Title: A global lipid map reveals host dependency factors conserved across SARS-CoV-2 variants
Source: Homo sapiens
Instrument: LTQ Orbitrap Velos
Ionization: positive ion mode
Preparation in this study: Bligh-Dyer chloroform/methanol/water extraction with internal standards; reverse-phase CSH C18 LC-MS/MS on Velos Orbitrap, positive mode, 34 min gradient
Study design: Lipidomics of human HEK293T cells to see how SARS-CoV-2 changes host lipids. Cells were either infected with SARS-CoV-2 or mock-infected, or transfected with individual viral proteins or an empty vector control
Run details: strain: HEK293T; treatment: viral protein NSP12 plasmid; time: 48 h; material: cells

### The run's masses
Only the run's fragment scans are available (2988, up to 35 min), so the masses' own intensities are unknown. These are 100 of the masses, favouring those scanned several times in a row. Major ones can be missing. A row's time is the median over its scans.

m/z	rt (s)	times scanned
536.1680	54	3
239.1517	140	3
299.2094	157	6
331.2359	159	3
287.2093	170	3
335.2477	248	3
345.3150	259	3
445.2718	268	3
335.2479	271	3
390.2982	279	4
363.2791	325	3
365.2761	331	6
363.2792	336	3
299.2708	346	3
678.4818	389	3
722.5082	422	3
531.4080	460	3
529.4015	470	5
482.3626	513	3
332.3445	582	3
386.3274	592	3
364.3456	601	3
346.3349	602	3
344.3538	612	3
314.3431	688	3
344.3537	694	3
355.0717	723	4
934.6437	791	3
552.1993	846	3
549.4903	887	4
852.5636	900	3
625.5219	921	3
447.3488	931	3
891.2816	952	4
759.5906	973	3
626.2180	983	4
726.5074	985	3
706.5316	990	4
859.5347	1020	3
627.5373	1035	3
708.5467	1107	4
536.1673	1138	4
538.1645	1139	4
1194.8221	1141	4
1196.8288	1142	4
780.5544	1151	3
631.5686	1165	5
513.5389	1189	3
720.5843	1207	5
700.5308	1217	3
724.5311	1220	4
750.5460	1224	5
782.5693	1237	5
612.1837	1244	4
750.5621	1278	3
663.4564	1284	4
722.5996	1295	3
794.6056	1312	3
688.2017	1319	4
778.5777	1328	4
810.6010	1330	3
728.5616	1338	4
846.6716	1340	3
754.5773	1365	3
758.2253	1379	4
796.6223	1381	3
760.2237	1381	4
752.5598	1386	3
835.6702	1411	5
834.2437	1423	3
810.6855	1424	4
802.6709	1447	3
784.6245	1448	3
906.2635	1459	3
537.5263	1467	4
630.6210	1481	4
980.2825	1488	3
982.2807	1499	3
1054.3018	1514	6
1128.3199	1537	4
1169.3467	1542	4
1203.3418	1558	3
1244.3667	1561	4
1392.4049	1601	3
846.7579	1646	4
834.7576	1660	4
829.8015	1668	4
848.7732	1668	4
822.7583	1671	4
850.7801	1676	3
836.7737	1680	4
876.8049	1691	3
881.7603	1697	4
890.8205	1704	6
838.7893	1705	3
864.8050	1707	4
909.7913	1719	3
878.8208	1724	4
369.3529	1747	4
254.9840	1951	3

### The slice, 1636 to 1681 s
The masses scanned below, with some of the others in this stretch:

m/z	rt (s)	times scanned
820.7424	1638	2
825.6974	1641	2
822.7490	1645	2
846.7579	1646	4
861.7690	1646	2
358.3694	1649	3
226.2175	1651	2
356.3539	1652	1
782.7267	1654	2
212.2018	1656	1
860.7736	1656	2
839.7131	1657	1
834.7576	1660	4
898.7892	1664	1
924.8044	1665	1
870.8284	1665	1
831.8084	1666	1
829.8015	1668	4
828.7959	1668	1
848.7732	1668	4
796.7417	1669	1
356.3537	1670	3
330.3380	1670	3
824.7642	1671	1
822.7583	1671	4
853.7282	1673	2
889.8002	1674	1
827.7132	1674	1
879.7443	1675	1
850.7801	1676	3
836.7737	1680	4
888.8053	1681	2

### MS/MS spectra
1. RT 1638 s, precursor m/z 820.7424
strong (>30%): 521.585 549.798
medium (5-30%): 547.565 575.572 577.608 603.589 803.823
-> Best ion formula, uncertain: C51H98NO6+. Much of the strong signal is not assigned to this ion.

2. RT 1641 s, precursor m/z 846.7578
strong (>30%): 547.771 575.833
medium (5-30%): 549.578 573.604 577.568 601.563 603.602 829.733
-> Best ion formula, uncertain: C53H100NO6+. This scan alone may not settle the call. Much of the strong signal is not assigned to this ion.

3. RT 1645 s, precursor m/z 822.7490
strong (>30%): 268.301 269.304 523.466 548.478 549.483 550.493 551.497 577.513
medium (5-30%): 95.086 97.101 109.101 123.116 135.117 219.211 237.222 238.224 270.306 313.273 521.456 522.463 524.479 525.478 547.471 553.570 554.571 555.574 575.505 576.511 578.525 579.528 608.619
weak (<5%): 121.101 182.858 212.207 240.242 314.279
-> Best ion formula, uncertain: C51H98NO6+. What was isolated is the M+2 isotope of that ion.

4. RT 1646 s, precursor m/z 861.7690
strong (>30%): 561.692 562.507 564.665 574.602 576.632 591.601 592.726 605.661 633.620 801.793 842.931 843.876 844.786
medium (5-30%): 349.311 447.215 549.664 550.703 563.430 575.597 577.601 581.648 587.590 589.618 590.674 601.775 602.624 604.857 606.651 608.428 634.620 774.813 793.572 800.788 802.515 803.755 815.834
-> Best ion formula, uncertain: C53H101N2O6+. Another ion of the same compound would help confirm this.

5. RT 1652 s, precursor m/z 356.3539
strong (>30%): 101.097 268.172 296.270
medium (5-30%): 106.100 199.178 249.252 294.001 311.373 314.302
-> Best ion formula, uncertain: C22H46NO2+. Much of the strong signal is not assigned to this ion.

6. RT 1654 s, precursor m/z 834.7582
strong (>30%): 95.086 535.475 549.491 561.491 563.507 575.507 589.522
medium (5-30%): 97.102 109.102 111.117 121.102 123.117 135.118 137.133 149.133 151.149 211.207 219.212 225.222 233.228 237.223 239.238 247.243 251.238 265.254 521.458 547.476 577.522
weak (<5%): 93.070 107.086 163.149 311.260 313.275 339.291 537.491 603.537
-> [M+NH4]+ of TG 49:2, C52H96O6 (rule-based lipid annotation). Sum composition; the individual chains are not resolved.
Annotated peaks: 93.070 C7H9+; 95.086 C7H11+; 97.102 C7H13+; 107.086 C8H11+; 109.102 C8H13+; 111.117 C8H15+; 121.102 C9H13+; 123.117 C9H15+; 135.118 C10H15+; 137.133 C10H17+; 149.133 C11H17+; 151.149 C11H19+; 163.149 C12H19+; 211.207 C14H27O+; 219.212 C16H27+; 225.222 C15H29O+; 233.228 C17H29+; 237.223 C16H29O+; 239.238 C16H31O+; 247.243 C18H31+; 251.238 C17H31O+; 265.254 C18H33O+; 521.458 C33H61O4+; 535.475 C34H63O4+; 537.491 C34H65O4+; 547.476 C35H63O4+; 549.491 C35H65O4+; 561.491 C36H65O4+; 563.507 C36H67O4+; 575.507 C37H67O4+; 577.522 C37H69O4+; 589.522 C38H69O4+

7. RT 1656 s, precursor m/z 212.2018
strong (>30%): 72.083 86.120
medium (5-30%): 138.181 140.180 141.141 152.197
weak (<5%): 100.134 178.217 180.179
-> Best ion formula, uncertain: C13H26NO+. This scan alone may not settle the call. Much of the strong signal is not assigned to this ion.

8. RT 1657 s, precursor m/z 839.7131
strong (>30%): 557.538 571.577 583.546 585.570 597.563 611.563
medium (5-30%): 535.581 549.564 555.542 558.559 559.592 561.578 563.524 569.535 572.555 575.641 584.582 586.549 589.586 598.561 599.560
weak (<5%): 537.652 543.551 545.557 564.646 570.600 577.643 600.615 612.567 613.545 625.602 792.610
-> Comes out with scan 6, and the two masses fit one molecule, C52H96O6, as [M+NH4]+ there and [M+Na]+ here. So this ion is probably C52H96NaO6+.

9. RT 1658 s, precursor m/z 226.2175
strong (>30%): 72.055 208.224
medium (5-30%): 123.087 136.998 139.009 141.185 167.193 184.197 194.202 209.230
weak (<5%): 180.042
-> Best ion formula, uncertain: C14H28NO+. This scan alone may not settle the call. Much of the strong signal is not assigned to this ion.

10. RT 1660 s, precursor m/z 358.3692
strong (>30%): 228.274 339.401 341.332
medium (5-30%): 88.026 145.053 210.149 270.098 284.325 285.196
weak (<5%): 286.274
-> Best ion formula, uncertain: C22H48NO2+.

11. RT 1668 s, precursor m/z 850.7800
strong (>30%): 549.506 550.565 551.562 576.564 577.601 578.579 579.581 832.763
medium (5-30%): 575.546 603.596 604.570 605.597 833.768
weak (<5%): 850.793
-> Best ion formula, uncertain: C53H102NO6+. What was isolated is the M+2 isotope of that ion.

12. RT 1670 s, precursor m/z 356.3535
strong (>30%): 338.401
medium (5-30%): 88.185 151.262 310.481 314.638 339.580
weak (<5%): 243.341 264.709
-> The ion is C22H46NO2+. Much of the strong signal is not assigned to this ion.

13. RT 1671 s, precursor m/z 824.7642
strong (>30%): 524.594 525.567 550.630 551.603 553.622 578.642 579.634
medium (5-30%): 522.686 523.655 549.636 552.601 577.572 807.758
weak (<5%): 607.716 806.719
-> Best ion formula, uncertain: C51H100NO6+. What was isolated is the M+2 isotope of that ion.

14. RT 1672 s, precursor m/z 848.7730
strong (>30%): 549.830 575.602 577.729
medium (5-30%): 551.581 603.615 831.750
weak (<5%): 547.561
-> Best ion formula, uncertain: C53H102NO6+.

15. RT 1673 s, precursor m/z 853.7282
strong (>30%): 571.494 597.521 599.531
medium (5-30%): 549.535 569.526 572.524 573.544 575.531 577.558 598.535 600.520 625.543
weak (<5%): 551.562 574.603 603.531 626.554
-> The ion is C53H98NaO6+. This scan alone may not settle the call.

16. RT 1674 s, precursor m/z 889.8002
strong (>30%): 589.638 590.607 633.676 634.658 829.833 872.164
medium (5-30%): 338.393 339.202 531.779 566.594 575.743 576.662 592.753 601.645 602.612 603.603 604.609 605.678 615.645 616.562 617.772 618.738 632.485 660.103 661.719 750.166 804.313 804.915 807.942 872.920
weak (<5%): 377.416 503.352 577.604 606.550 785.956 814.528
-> Best ion formula, uncertain: C55H105N2O6+. Another ion of the same compound would help confirm this.

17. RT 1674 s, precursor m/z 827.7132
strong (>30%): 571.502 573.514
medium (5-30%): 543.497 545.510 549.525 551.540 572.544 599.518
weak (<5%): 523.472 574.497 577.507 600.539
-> Best ion formula, uncertain: C51H96NaO6+. This scan alone may not settle the call.

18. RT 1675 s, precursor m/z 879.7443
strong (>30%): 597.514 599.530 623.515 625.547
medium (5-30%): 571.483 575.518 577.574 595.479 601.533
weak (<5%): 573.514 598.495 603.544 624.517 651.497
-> Best ion formula, uncertain: C55H100NaO6+. This scan alone may not settle the call.

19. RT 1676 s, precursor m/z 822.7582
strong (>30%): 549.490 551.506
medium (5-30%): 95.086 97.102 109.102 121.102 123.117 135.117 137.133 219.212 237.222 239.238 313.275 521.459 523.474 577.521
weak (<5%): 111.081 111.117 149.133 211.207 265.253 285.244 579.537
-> Level 3: TG 48:1 | C51H96O6 | [M+NH4]+. Only the total of carbons and double bonds is known.
Annotated peaks: 95.086 C7H11+; 97.102 C7H13+; 109.102 C8H13+; 121.102 C9H13+; 123.117 C9H15+; 135.117 C10H15+; 137.133 C10H17+; 211.207 C14H27O+; 219.212 C16H27+; 237.222 C16H29O+; 239.238 C16H31O+; 313.275 C19H37O3+; 521.459 C33H61O4+; 523.474 C33H63O4+; 549.490 C35H65O4+; 551.506 C35H67O4+; 577.521 C37H69O4+

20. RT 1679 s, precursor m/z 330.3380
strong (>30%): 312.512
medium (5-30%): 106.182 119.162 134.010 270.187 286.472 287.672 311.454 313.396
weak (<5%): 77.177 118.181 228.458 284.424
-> The ion is C20H44NO2+. Much of the strong signal is not assigned to this ion.

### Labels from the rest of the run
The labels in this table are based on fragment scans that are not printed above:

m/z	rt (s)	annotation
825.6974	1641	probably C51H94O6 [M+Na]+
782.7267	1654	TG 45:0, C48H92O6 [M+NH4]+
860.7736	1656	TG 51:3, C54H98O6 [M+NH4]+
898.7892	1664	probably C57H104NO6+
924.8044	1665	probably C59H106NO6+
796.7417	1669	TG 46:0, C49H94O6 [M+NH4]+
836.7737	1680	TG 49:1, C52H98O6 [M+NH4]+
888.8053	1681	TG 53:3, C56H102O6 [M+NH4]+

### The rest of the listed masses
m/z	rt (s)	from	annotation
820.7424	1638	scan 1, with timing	probably [M+NH4]+ of the molecule that gives 825.6974 (C51H94O6)
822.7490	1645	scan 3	perhaps an isotope peak of C51H98NO6+
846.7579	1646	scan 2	tentatively C53H100NO6+ (the spectrum may be mixed)
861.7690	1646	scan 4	tentatively C53H101N2O6+
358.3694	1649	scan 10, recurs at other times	tentatively C22H48NO2+ (perhaps background, or a peak's tail)
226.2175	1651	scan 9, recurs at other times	tentatively C14H28NO+ (the spectrum may be mixed) (perhaps background, or a peak's tail)
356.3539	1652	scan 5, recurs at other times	tentatively C22H46NO2+ (the spectrum may be mixed) (perhaps background, or a peak's tail)
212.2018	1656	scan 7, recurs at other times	tentatively C13H26NO+ (the spectrum may be mixed) (perhaps background, or a peak's tail)
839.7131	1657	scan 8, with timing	probably [M+Na]+ of the molecule that gives 834.7576 (TG 49:2)
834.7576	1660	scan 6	TG 49:2, C52H96O6 [M+NH4]+
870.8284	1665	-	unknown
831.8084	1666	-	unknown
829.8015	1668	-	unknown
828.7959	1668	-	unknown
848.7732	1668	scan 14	tentatively C53H102NO6+
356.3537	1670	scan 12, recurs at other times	probably C22H46NO2+ (the spectrum may be mixed) (perhaps background, or a peak's tail)
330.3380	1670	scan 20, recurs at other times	probably C20H44NO2+ (the spectrum may be mixed) (perhaps background, or a peak's tail)
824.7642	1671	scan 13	perhaps an isotope peak of C51H100NO6+
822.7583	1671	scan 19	TG 48:1, C51H96O6 [M+NH4]+
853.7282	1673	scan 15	probably C53H98NaO6+
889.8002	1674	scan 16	tentatively C55H105N2O6+
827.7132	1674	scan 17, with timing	probably [M+Na]+ of the molecule that gives 822.7583 (TG 48:1)
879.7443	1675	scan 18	tentatively C55H100NaO6+
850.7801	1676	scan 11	perhaps an isotope peak of C53H102NO6+

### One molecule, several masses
- At 1641 s, 2 masses probably come from one molecule, C51H94O6: 825.6974 [M+Na]+ and 820.7424 [M+NH4]+.
- At 1660 s, 2 masses probably come from one molecule, TG 49:2 (C52H96O6): 834.7576 [M+NH4]+ and 839.7131 [M+Na]+.
- At 1671 s, 2 masses probably come from one molecule, TG 48:1 (C51H96O6): 822.7583 [M+NH4]+ and 827.7132 [M+Na]+.